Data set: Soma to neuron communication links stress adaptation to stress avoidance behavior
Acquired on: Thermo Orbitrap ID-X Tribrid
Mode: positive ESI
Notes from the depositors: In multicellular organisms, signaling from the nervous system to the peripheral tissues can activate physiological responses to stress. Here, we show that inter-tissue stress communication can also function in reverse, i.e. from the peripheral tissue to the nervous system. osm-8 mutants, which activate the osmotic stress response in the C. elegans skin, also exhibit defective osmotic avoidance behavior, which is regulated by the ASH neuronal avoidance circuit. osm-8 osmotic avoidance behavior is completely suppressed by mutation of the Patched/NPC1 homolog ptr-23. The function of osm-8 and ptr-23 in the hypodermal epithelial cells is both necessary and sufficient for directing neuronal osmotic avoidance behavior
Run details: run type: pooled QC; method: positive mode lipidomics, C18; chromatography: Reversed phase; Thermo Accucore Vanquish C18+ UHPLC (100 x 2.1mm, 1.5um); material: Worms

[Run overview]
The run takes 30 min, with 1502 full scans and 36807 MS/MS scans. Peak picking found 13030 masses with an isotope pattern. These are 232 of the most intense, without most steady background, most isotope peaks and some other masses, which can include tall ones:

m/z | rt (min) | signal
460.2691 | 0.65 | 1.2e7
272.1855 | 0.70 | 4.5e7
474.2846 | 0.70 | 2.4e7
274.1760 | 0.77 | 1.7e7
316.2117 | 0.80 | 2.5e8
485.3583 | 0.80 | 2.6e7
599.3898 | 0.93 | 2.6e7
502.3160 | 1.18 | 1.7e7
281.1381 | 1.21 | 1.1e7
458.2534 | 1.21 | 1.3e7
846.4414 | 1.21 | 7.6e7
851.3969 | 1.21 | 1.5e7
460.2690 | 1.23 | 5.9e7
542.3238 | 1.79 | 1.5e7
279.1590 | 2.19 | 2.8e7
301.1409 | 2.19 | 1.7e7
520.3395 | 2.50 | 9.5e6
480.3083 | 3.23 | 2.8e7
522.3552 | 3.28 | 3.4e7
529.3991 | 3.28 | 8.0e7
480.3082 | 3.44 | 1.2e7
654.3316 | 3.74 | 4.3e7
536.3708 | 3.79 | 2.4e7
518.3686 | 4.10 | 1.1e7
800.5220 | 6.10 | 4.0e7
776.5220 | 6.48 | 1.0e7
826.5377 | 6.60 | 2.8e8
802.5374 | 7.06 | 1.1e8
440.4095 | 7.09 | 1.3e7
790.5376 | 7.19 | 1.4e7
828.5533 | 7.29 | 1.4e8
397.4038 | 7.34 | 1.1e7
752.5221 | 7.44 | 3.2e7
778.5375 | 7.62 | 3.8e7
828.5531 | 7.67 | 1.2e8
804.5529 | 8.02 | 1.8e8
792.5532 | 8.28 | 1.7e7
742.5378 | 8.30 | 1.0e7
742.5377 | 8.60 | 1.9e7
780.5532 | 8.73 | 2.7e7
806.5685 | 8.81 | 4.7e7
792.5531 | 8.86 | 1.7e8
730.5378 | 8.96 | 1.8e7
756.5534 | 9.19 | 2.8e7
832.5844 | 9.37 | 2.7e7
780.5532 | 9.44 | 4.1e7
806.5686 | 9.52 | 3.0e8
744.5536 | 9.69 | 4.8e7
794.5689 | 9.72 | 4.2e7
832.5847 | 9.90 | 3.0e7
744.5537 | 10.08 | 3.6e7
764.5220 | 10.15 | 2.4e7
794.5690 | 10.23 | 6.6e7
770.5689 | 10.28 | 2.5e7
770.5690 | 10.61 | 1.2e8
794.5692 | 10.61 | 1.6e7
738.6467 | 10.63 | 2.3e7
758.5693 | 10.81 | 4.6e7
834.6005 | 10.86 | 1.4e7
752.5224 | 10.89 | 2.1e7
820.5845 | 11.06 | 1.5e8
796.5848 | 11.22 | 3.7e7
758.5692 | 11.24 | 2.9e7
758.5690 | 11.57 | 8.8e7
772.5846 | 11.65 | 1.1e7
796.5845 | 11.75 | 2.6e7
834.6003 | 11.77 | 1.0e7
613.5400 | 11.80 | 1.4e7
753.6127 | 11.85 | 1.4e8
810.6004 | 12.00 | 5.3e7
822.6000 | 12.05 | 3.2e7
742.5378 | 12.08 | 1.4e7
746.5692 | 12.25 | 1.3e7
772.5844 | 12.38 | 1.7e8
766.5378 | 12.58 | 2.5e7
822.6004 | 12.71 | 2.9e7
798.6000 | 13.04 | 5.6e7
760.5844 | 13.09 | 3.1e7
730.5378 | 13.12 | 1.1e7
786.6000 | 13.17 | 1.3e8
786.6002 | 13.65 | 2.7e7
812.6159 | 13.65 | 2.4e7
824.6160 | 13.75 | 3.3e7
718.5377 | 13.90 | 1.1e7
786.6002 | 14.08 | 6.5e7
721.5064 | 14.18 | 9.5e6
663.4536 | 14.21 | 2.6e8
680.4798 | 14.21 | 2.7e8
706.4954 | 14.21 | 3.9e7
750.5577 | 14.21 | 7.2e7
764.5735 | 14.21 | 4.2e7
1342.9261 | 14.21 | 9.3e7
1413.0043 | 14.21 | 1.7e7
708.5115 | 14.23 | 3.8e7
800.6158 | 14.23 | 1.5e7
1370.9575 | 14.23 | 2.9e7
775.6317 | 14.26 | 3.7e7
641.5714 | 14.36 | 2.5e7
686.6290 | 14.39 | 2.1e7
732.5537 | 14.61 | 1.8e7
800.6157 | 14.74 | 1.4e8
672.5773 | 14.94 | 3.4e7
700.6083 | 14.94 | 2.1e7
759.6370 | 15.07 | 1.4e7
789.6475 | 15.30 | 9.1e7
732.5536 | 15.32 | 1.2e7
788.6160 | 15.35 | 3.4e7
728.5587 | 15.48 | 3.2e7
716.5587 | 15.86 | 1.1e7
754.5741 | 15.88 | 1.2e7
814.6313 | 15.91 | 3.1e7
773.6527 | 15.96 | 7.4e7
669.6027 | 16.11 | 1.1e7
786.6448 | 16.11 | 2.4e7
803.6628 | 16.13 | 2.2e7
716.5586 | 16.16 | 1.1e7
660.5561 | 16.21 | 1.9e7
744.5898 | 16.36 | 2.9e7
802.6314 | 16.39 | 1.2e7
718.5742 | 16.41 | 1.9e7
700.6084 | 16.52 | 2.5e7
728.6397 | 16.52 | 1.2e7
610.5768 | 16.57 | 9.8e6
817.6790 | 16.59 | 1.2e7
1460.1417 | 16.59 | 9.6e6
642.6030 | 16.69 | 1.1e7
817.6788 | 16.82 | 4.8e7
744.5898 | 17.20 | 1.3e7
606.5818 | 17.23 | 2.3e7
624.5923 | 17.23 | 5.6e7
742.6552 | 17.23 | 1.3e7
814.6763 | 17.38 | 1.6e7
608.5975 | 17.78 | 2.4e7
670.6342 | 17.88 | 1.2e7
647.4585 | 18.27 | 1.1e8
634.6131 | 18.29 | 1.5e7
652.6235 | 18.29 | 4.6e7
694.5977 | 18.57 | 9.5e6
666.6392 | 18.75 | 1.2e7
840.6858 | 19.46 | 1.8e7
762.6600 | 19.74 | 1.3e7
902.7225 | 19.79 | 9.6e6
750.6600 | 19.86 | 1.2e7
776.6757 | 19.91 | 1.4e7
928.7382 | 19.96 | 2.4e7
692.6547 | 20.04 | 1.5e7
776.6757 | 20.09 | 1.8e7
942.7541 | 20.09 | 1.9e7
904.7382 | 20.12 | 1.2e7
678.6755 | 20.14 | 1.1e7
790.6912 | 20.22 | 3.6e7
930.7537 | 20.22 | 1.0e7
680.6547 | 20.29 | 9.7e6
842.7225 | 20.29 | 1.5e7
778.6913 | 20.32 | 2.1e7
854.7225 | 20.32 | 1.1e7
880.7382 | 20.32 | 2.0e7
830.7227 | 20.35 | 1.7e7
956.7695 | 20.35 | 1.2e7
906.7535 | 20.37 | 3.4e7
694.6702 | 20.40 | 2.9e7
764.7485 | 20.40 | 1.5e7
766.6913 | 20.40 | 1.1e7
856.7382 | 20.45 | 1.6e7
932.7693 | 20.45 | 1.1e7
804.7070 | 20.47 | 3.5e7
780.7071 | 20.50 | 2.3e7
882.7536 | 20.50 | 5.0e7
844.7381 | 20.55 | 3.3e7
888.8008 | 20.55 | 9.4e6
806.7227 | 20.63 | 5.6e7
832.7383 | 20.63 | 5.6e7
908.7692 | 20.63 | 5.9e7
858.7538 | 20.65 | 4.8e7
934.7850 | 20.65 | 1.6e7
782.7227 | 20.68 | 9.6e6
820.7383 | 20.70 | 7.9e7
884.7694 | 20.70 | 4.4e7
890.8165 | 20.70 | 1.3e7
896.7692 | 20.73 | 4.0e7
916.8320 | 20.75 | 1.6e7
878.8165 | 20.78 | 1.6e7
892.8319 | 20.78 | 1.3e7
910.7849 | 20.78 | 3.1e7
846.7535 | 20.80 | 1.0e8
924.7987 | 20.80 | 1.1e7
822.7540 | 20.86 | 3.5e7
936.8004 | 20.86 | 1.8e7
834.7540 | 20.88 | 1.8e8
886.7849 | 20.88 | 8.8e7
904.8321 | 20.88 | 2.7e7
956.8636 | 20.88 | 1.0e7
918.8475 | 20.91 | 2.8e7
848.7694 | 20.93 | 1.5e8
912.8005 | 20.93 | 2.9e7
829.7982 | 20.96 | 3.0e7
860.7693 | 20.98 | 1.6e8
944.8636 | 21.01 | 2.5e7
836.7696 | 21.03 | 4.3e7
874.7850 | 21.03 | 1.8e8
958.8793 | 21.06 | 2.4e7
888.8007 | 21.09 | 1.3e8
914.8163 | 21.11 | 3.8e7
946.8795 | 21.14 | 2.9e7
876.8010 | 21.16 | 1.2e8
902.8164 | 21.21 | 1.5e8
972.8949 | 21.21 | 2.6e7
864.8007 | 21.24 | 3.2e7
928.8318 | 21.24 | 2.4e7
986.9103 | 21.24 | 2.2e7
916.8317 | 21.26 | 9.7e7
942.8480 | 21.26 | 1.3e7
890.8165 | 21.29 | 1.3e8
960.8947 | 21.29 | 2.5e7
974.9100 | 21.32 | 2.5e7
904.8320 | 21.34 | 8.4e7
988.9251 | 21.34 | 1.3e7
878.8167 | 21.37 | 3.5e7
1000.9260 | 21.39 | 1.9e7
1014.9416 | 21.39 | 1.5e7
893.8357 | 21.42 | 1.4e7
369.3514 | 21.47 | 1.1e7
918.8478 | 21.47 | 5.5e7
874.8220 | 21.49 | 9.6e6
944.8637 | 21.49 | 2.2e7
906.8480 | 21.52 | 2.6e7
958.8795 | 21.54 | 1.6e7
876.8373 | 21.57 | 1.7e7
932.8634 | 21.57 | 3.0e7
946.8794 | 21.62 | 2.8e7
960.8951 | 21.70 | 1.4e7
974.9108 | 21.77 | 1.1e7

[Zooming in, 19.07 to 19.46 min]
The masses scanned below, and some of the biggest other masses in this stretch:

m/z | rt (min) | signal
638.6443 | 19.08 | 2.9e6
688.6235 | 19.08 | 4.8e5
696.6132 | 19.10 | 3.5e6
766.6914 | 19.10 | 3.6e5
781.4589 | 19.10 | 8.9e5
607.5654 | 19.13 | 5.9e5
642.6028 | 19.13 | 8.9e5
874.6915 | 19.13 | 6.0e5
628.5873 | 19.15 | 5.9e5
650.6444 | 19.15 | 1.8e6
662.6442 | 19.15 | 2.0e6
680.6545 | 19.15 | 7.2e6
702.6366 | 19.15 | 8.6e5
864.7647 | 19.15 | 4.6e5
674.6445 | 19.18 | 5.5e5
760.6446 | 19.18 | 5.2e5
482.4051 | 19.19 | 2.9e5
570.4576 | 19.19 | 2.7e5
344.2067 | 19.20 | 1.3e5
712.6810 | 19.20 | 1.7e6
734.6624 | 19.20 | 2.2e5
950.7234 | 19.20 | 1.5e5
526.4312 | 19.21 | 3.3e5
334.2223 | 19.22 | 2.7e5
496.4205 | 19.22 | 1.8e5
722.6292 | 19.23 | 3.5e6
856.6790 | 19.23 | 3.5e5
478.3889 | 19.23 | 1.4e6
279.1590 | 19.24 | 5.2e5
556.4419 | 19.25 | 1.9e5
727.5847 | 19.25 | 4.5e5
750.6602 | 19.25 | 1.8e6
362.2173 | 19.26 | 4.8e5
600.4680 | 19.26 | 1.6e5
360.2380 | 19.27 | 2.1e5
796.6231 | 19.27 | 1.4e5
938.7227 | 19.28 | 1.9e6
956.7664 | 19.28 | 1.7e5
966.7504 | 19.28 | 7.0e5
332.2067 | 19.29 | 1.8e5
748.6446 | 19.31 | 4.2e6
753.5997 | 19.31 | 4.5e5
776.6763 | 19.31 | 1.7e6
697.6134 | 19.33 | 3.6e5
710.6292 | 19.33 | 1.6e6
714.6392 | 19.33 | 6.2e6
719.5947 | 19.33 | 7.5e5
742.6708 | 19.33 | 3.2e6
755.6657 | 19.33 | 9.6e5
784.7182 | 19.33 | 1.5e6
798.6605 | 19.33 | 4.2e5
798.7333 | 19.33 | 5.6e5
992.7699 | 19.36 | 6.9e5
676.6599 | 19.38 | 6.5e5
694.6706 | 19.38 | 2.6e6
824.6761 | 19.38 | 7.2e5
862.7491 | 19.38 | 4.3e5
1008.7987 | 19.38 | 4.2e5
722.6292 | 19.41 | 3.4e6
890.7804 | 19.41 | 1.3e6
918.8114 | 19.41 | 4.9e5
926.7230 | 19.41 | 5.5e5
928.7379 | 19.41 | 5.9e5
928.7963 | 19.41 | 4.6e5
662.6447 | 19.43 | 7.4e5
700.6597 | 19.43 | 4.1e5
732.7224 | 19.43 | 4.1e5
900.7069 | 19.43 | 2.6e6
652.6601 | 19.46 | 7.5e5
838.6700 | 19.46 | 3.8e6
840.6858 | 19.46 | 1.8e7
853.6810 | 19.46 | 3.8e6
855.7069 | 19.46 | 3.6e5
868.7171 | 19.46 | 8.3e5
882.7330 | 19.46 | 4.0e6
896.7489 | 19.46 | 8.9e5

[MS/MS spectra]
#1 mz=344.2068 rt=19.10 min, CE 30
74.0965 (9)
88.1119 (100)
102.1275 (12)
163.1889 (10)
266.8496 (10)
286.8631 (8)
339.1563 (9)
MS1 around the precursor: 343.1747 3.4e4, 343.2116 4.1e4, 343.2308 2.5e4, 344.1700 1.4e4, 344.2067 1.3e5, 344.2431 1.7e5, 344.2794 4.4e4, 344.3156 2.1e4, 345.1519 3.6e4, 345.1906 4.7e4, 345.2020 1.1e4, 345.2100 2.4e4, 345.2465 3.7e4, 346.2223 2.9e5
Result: Ion formula probably C17H30NO6+. Another ion of the same compound would help confirm this. Estimated probability 0.81. The spectrum may be mixed.
Fragment ions: 102.1275 C6H16N+; 88.1119 C5H14N+; 74.0965 C4H12N+

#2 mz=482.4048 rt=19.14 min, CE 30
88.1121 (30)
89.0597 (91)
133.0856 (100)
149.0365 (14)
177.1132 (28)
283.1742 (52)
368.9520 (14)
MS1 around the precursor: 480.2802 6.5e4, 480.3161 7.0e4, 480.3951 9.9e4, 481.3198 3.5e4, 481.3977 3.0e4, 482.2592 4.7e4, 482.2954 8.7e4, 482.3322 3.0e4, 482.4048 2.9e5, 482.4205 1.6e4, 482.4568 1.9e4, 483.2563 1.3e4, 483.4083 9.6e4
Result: The ion is C25H56NO7+. Estimated probability 0.98. Likely class: Organooxygen compounds.
Fragment ions: 283.1742 C12H27O7+ (loss of C13H29N)

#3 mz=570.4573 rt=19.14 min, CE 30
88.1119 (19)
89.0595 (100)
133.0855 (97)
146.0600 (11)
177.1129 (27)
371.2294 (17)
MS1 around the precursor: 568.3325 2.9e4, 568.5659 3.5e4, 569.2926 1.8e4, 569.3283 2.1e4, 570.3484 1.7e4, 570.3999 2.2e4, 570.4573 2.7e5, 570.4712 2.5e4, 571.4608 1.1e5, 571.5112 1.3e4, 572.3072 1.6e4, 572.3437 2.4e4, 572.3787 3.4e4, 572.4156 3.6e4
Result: Likely formula C29H60O9 ([M+NH4]+, ion C29H64NO9+). Estimated probability 0.94.
Fragment ions: 133.0855 C6H13O3+; 89.0595 C4H9O2+
Possible structures for C29H60O9 [M+NH4]+ (probability): CCCCCCCCCCCC(C)OCCOCCOCCOCCOCCOCCOCCOCCO 26%; CCCCCCCCCCCCCOCCOCCOCCOCCOCCOCCOCCOCCO 14%; CCCCCCCCCCC(CC)OCCOCCOCCOCCOCCOCCOCCOCCO (in silico) 4%; CCCCCCC(CCCCCC)OCCOCCOCCOCCOCCOCCOCCOCCO (in silico) 3%; not listed 53%

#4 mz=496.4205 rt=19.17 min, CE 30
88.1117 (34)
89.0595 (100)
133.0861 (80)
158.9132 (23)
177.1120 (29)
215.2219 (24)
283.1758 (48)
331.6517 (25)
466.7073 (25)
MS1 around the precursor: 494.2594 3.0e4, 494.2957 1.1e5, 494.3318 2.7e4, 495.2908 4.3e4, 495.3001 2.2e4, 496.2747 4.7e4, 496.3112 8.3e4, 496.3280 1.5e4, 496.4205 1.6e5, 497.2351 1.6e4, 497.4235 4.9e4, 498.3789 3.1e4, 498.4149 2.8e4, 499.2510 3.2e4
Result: The ion is C26H58NO7+. Estimated probability 0.92.

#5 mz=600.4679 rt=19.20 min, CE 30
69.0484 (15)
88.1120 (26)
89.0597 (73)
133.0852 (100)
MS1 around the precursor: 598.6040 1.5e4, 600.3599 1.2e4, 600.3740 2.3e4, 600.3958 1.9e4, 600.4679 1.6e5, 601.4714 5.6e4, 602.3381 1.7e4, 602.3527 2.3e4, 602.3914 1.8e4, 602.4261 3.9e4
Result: The ion is C30H66NO10+. Estimated probability 0.90. Likely class: Organooxygen compounds.
Fragment ions: 133.0852 C6H13O3+; 89.0597 C4H9O2+

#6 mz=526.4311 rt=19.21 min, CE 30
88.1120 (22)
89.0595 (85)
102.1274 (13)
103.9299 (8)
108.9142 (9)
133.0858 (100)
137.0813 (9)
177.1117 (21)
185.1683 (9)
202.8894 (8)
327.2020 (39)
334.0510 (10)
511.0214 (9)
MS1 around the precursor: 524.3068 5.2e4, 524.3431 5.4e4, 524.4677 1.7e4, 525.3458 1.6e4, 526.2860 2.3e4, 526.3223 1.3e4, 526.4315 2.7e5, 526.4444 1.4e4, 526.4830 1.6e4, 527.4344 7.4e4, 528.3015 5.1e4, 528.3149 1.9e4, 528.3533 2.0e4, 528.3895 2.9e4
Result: The ion is C27H60NO8+. Estimated probability 0.99.
Fragment ions: 137.0813 C5H13O4+

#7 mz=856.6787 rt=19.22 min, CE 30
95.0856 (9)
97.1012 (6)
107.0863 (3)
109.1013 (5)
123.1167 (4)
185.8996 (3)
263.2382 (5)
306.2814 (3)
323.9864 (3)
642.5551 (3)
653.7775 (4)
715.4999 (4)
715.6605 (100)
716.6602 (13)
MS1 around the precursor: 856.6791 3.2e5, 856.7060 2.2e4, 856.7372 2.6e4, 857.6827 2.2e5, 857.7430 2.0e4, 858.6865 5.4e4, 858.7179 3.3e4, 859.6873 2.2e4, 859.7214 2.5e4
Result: Level 3: PE 44:2 | C49H94NO8P | [M+H]+.
Fragment ions: 715.6605 C47H87O4+ (loss of C2H8NO4P); 123.1167 C9H15+; 109.1013 C8H13+; 97.1012 C7H13+; 95.0856 C7H11+

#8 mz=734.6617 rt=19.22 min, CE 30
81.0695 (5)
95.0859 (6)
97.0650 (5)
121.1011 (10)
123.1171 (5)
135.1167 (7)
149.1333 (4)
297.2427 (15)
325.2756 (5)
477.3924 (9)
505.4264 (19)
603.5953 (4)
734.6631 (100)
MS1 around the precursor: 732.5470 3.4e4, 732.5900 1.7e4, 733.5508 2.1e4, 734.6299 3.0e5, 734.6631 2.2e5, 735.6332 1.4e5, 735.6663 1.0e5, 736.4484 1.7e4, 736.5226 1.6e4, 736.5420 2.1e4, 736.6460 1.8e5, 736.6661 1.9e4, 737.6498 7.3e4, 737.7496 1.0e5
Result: Ion formula probably C44H89NNaO5+. Estimated probability 0.85. Likely class: Sphingolipids. Another ion of the same compound would help confirm this. The spectrum may be mixed.
Fragment ions: 734.6631 C44H89NNaO5+ precursor; 297.2427 C18H33O3+; 135.1167 C10H15+; 123.1171 C9H15+; 121.1011 C9H13+; 97.0650 C6H9O+; 95.0859 C7H11+; 81.0695 C6H9+

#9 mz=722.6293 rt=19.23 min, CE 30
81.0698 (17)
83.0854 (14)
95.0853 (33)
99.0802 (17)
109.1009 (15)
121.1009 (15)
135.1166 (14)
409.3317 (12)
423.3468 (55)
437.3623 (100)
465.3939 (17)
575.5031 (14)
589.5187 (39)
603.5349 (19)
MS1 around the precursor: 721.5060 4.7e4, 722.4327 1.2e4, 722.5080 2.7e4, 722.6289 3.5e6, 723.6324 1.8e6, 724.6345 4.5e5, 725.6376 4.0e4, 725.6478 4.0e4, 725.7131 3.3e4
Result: [M+NH4]+ of TG 41:2, C44H80O6 (rule-based lipid annotation).
Fragment ions: 603.5349 C39H71O4+ (loss of C5H13NO2); 589.5187 C38H69O4+ (loss of C6H15NO2); 575.5031 C37H67O4+ (loss of C7H17NO2); 465.3939 C29H53O4+; 437.3623 C27H49O4+; 423.3468 C26H47O4+; 409.3317 C25H45O4+; 135.1166 C10H15+; 121.1009 C9H13+; 109.1009 C8H13+; 99.0802 C6H11O+; 95.0853 C7H11+; 83.0854 C6H11+; 81.0698 C6H9+

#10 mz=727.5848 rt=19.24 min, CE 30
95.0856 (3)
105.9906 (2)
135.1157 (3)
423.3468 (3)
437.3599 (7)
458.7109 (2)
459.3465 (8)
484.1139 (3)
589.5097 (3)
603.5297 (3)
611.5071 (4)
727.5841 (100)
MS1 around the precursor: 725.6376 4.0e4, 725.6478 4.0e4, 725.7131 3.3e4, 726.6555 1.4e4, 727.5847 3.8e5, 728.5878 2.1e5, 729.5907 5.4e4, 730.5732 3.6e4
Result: Elutes with scan 9, and together they fit one molecule, C44H80O6, as [M+NH4]+ there and [M+Na]+ here. That would make the ion C44H80NaO6+.
Fragment ions: 727.5841 C44H80NaO6+ precursor; 603.5297 C37H72NaO4+ (loss of C7H8O2); 459.3465 C29H47O4+; 437.3599 C25H50NaO4+; 423.3468 C26H47O4+; 135.1157 C10H15+; 95.0856 C7H11+

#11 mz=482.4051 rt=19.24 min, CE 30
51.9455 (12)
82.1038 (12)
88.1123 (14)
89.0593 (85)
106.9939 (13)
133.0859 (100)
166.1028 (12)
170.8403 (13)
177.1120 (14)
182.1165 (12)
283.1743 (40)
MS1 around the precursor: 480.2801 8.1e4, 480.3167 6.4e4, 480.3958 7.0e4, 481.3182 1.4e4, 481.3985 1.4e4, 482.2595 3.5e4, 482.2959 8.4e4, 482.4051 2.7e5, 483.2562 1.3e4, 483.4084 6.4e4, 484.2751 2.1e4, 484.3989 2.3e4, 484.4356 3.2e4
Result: Likely formula C25H52O7 ([M+NH4]+, ion C25H56NO7+). Estimated probability 0.91.
Fragment ions: 283.1743 C12H27O7+ (loss of C13H29N); 182.1165 C10H16NO2+
Possible structures for C25H52O7 [M+NH4]+ (probability): CCCCCCCCCCCCCOCCOCCOCCOCCOCCOCCO 28%; CCCCCCCCCCCC(C)OCCOCCOCCOCCOCCOCCO (in silico) 6%; not listed 66%

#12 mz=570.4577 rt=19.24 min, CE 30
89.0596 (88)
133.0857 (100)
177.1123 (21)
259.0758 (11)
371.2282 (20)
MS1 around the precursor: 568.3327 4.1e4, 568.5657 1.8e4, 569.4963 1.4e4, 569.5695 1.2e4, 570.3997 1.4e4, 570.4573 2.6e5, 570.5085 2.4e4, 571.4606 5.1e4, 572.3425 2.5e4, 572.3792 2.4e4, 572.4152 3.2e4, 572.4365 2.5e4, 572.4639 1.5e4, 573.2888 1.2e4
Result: Likely formula C29H60O9 ([M+NH4]+, ion C29H64NO9+). Estimated probability 0.95. Likely class: Organooxygen compounds.
Fragment ions: 177.1123 C8H17O4+; 133.0857 C6H13O3+; 89.0596 C4H9O2+
Possible structures for C29H60O9 [M+NH4]+ (probability): CCCCCCCCCCCC(C)OCCOCCOCCOCCOCCOCCOCCOCCO 26%; CCCCCCCCCCCCCOCCOCCOCCOCCOCCOCCOCCOCCO 14%; CCCCCCCCCCC(CC)OCCOCCOCCOCCOCCOCCOCCOCCO (in silico) 4%; CCCCCCC(CCCCCC)OCCOCCOCCOCCOCCOCCOCCOCCO (in silico) 3%; not listed 53%

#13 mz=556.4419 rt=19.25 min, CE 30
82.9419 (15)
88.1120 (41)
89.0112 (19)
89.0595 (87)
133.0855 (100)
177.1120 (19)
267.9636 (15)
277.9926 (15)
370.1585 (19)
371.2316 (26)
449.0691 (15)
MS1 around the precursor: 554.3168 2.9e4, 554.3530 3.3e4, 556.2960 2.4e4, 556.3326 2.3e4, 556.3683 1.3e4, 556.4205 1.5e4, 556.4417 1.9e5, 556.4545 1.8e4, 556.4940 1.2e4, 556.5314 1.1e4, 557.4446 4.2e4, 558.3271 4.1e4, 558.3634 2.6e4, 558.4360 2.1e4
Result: The ion is C28H62NO9+. Estimated probability 0.92. Likely class: Organooxygen compounds.
Fragment ions: 177.1120 C8H17O4+; 133.0855 C6H13O3+; 89.0595 C4H9O2+

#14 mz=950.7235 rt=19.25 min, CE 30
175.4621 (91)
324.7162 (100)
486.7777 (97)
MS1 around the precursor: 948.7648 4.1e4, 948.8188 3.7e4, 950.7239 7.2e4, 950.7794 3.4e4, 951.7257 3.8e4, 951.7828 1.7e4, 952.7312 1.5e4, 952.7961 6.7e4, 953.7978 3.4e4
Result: The ion is C62H96NO6+. This scan alone may not settle the call. Much of the strong signal is not assigned to this ion.

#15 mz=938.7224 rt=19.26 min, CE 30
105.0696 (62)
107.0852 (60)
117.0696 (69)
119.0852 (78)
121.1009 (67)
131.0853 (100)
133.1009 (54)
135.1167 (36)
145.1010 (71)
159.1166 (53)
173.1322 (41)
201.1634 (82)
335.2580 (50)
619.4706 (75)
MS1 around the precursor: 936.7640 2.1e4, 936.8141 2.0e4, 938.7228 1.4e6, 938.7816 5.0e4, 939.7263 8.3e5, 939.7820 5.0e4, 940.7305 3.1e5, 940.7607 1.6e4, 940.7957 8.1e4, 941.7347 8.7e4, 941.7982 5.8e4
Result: triacylglycerol; TG 58:13; C61H92O6; [M+NH4]+. Only the total of carbons and double bonds is known.
Fragment ions: 619.4706 C41H63O4+; 335.2580 C21H35O3+; 201.1634 C15H21+; 173.1322 C13H17+; 159.1166 C12H15+; 145.1010 C11H13+; 135.1167 C10H15+; 133.1009 C10H13+; 131.0853 C10H11+; 121.1009 C9H13+; 119.0852 C9H11+; 117.0696 C9H9+; 107.0852 C8H11+; 105.0696 C8H9+

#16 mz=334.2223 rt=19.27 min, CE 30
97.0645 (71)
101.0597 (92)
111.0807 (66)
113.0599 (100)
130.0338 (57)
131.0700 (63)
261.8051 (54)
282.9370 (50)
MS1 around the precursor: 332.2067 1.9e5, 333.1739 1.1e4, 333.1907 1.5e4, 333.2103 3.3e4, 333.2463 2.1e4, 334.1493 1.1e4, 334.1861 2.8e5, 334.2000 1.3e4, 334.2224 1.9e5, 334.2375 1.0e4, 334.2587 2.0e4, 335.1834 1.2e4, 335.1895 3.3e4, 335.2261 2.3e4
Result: The ion is C16H32NO6+. Estimated probability 0.95.
Fragment ions: 131.0700 C6H11O3+; 113.0599 C6H9O2+; 111.0807 C7H11O+; 101.0597 C5H9O2+; 97.0645 C6H9O+

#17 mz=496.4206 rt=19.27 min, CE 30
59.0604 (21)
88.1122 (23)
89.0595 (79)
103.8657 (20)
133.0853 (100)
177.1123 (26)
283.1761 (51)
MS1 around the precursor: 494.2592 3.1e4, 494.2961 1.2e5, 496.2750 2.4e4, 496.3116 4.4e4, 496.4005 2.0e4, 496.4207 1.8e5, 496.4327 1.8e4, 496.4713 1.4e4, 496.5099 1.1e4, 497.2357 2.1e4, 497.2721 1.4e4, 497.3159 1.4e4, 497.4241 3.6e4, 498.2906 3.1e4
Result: The ion is C26H58NO7+. Estimated probability 0.92.

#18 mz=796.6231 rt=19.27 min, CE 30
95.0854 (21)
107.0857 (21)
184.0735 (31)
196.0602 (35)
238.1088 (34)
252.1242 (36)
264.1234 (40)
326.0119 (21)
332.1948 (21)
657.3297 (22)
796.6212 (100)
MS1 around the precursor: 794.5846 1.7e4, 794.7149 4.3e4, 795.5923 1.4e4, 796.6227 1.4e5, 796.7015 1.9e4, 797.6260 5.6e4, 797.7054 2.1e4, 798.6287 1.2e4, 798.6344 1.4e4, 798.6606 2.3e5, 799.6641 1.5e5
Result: [M+H]+ of PC O-38:4, C46H86NO7P (rule-based lipid annotation). Only the total of carbons and double bonds is known.
Fragment ions: 796.6212 C46H87NO7P+ precursor; 264.1234 C14H18NO4+; 196.0602 C9H10NO4+; 184.0735 C5H15NO4P+; 107.0857 C8H11+; 95.0854 C7H11+

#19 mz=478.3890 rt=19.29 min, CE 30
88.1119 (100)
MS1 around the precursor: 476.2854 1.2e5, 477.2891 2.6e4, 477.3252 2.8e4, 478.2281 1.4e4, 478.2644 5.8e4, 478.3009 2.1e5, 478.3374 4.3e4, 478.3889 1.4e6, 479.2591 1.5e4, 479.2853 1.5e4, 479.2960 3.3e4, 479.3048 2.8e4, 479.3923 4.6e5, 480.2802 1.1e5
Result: The ion is C29H52NO4+. Estimated probability 0.92. Likely class: Steroids and steroid derivatives.
Fragment ions: 88.1119 C5H14N+

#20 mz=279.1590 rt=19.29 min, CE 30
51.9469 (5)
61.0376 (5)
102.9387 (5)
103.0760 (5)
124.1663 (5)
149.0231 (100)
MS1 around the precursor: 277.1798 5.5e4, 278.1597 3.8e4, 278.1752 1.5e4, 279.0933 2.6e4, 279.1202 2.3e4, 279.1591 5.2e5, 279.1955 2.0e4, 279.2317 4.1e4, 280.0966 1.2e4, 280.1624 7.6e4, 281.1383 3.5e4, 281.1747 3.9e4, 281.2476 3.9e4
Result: The ion is C16H23O4+. Estimated probability 1.00. Likely class: Benzene and substituted derivatives.
Fragment ions: 149.0231 C8H5O3+ (loss of C8H18O); 103.0760 C5H11O2+ (loss of C11H12O2)
Possible structures for C16H22O4 [M+H]+ (probability): Dibutyl phthalate, CCCCOC(=O)c1ccccc1C(=O)OCCCC 13%; Octyl hydrogen phthalate, CCCCCCCCOC(=O)c1ccccc1C(=O)O 4%; Diisobutyl phthalate, CC(C)COC(=O)c1ccccc1C(=O)OCC(C)C 4%; not listed 79%

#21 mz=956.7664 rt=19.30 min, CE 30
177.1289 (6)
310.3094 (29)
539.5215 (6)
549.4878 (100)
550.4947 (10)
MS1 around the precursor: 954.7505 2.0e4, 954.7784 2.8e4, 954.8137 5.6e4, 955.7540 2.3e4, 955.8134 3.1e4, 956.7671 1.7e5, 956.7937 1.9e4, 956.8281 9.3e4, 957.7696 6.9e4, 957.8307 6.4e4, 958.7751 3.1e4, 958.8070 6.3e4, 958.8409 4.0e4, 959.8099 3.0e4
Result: Tentatively CCCCCCCCC=CCCCCCCCC(=O)OCC(COP(=O)(O)OCCNC(=O)CCCCCCCCCCCCCCCCC)OC(=O)CCCCCCCCCCCCC or a related isomer (C55H106NO9P, [M+H]+). Estimated probability 0.52.
Fragment ions: 550.4947 C31H69NO4P+; 549.4878 C35H65O4+; 310.3094 C20H40NO+

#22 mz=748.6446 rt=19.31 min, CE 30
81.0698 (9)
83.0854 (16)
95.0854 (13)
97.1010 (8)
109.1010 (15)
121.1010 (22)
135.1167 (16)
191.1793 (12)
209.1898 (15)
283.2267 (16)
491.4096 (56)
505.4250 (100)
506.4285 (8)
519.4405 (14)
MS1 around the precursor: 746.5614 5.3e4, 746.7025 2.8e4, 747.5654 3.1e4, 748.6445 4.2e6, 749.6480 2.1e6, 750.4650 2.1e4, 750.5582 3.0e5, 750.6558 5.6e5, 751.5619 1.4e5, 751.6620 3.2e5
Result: triacylglycerol; TG 43:3; C46H82O6; [M+NH4]+.
Fragment ions: 519.4405 C33H59O4+; 505.4250 C32H57O4+; 491.4096 C31H55O4+; 283.2267 C17H31O3+; 209.1898 C14H25O+; 191.1793 C14H23+; 135.1167 C10H15+; 121.1010 C9H13+; 109.1010 C8H13+; 97.1010 C7H13+; 95.0854 C7H11+; 83.0854 C6H11+; 81.0698 C6H9+

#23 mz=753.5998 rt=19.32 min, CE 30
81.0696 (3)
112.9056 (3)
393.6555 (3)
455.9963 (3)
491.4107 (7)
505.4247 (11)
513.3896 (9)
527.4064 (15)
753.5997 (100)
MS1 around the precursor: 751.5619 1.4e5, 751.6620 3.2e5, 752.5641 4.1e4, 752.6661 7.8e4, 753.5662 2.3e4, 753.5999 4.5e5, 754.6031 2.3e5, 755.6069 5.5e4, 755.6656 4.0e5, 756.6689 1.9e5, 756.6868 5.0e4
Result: Elutes with scan 22, and the two masses fit one molecule, C46H82O6, as [M+NH4]+ there and [M+Na]+ here. So this ion is probably C46H82NaO6+.
Fragment ions: 753.5997 C46H82NaO6+ precursor; 527.4064 C32H56NaO4+; 513.3896 C31H54NaO4+; 505.4247 C32H57O4+; 81.0696 C6H9+

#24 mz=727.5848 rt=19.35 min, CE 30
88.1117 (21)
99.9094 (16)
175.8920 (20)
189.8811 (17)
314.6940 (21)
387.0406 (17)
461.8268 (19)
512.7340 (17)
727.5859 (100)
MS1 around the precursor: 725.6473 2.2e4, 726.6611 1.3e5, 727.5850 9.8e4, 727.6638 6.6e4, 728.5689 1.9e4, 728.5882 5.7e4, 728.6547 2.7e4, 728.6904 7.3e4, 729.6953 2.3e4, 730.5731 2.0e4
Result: Elutes with scan 9, and together they fit one molecule, C44H80O6, as [M+NH4]+ there and [M+Na]+ here. That would make the ion C44H80NaO6+.

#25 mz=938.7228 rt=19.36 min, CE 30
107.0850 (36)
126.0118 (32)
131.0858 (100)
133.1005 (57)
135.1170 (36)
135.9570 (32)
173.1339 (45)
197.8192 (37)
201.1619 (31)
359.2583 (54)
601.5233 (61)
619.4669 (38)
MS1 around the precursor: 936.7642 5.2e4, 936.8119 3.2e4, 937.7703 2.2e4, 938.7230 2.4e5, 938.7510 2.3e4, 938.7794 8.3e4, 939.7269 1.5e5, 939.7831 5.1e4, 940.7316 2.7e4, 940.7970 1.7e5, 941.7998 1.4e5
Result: Ion formula probably C61H96NO6+.
Fragment ions: 359.2583 C23H35O3+; 135.1170 C10H15+; 133.1005 C10H13+; 131.0858 C10H11+; 107.0850 C8H11+

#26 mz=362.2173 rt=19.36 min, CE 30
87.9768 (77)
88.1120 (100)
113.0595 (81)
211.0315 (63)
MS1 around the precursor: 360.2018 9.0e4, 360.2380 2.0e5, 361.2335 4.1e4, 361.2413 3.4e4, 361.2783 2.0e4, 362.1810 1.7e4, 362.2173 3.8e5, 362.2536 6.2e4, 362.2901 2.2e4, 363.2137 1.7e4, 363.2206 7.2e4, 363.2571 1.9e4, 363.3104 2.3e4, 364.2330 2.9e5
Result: Ion formula probably C17H32NO7+. This scan alone may not settle the call. Estimated probability 0.77.
Fragment ions: 113.0595 C6H9O2+

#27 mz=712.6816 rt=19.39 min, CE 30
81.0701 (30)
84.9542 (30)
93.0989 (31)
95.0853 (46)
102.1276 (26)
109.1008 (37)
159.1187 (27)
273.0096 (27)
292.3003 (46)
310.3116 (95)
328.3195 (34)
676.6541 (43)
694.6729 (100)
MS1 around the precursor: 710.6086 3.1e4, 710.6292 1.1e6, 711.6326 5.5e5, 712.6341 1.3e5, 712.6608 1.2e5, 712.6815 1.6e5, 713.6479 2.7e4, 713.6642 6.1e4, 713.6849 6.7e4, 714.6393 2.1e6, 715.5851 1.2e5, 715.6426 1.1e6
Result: The ion is C44H90NO5+. The spectrum may be mixed.

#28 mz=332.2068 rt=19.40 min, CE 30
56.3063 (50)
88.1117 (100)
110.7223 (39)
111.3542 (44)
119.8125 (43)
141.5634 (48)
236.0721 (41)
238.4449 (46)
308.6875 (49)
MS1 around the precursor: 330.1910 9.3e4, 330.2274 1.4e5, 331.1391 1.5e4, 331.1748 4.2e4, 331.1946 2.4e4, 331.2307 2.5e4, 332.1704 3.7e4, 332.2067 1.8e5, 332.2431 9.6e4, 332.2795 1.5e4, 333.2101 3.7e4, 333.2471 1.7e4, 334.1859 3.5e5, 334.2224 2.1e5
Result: Ion formula probably C16H30NO6+. This scan alone may not settle the call. Much of the strong signal is not assigned to this ion.

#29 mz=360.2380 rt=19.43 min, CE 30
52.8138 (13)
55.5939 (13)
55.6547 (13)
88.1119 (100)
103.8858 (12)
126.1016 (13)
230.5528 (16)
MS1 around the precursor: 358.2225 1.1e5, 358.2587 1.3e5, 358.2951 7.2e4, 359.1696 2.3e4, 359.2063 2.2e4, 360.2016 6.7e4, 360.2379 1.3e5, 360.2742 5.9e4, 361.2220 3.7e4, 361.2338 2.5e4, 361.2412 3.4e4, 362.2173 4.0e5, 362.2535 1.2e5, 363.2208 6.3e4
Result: Ion formula probably C18H34NO6+. This scan alone may not settle the call. Estimated probability 0.86.
Fragment ions: 88.1119 C5H14N+

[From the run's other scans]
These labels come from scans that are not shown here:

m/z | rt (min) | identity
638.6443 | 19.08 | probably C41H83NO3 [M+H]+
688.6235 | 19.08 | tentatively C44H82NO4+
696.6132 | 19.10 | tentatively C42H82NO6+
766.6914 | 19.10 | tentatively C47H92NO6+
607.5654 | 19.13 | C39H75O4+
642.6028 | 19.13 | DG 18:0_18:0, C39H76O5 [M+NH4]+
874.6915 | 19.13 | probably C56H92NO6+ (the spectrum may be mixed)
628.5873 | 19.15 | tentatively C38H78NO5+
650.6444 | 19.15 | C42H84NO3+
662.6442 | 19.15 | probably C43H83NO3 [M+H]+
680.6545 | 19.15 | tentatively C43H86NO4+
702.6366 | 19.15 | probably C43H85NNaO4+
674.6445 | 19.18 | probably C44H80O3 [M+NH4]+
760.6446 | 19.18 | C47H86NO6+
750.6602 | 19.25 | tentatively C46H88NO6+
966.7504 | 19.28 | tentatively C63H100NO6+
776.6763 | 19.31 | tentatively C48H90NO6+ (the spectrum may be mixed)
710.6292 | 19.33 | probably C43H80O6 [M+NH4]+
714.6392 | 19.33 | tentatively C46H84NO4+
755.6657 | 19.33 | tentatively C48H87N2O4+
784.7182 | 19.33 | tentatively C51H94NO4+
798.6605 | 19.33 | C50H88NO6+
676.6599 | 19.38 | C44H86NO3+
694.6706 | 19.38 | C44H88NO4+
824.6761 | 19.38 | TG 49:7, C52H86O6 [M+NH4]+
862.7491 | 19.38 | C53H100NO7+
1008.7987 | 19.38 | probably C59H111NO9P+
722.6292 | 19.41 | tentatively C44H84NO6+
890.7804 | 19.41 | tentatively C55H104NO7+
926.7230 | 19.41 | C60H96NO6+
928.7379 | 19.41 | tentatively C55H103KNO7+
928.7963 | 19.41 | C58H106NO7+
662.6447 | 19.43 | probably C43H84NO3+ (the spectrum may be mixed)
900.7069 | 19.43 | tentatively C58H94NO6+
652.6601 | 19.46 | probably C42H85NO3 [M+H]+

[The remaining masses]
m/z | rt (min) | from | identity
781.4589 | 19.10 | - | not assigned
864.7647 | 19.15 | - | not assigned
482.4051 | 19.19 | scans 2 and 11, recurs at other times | probably C25H52O7 [M+NH4]+ (perhaps background, or a peak's tail)
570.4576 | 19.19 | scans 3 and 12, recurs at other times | probably C29H60O9 [M+NH4]+ (perhaps background, or a peak's tail)
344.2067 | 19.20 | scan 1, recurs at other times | tentatively C17H30NO6+ (the spectrum may be mixed) (perhaps background, or a peak's tail)
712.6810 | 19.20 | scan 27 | probably C44H90NO5+ (the spectrum may be mixed)
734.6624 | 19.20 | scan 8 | tentatively C44H89NNaO5+ (the spectrum may be mixed)
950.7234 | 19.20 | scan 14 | probably C62H96NO6+ (the spectrum may be mixed)
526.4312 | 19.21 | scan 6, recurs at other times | C27H60NO8+ (perhaps background, or a peak's tail)
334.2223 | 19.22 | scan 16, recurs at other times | C16H32NO6+ (perhaps background, or a peak's tail)
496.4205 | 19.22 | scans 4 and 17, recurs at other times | C26H58NO7+ (perhaps background, or a peak's tail)
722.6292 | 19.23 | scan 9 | TG 41:2, C44H80O6 [M+NH4]+
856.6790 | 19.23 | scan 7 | PE 44:2, C49H94NO8P [M+H]+
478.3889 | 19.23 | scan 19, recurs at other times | C29H52NO4+ (perhaps background, or a peak's tail)
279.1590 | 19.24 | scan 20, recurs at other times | C16H23O4+ (perhaps background, or a peak's tail)
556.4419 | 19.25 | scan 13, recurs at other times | C28H62NO9+ (perhaps background, or a peak's tail)
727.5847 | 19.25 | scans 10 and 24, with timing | probably [M+Na]+ of the molecule that gives 722.6292 (TG 41:2)
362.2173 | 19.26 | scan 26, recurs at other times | tentatively C17H32NO7+ (perhaps background, or a peak's tail)
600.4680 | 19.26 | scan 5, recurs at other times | C30H66NO10+ (perhaps background, or a peak's tail)
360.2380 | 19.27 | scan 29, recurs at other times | tentatively C18H34NO6+ (perhaps background, or a peak's tail)
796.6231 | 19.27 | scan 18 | PC O-38:4, C46H86NO7P [M+H]+
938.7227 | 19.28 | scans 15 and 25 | TG 58:13, C61H92O6 [M+NH4]+
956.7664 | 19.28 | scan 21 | tentatively CCCCCCCCC=CCCCCCCCC(=O)OCC(COP(=O)(O)OCCNC(=O)CCCCCCCCCCCCCCCCC)OC(=O)CCCCCCCCCCCCC or an isomer, C55H106NO9P [M+H]+
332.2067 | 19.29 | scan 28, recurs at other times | tentatively C16H30NO6+ (the spectrum may be mixed) (perhaps background, or a peak's tail)
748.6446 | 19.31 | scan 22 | TG 43:3, C46H82O6 [M+NH4]+
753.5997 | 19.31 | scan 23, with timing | probably [M+Na]+ of the molecule that gives 748.6446 (TG 43:3)
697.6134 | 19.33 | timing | probably [M+H]+ of the molecule that gives 714.6392 (tentatively C46H80O4)
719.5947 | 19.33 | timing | probably [M+Na]+ of the molecule that gives 714.6392 (tentatively C46H80O4)
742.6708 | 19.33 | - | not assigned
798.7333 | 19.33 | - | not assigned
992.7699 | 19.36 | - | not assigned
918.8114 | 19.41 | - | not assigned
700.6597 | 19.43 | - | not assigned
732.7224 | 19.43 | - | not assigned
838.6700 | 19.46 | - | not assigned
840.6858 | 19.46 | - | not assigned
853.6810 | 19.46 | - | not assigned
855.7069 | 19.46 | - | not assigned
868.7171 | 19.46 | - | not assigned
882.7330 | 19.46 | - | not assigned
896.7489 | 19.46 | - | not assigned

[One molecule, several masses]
- At 19.23 min, 2 masses probably come from one molecule, TG 41:2 (C44H80O6): 722.6292 [M+NH4]+ and 727.5847 [M+Na]+.
- At 19.31 min, 2 masses probably come from one molecule, TG 43:3 (C46H82O6): 748.6446 [M+NH4]+ and 753.5997 [M+Na]+.
- At 19.33 min, 3 masses probably come from one molecule, C46H80O4: 714.6392 [M+NH4]+, 697.6134 [M+H]+ and 719.5947 [M+Na]+.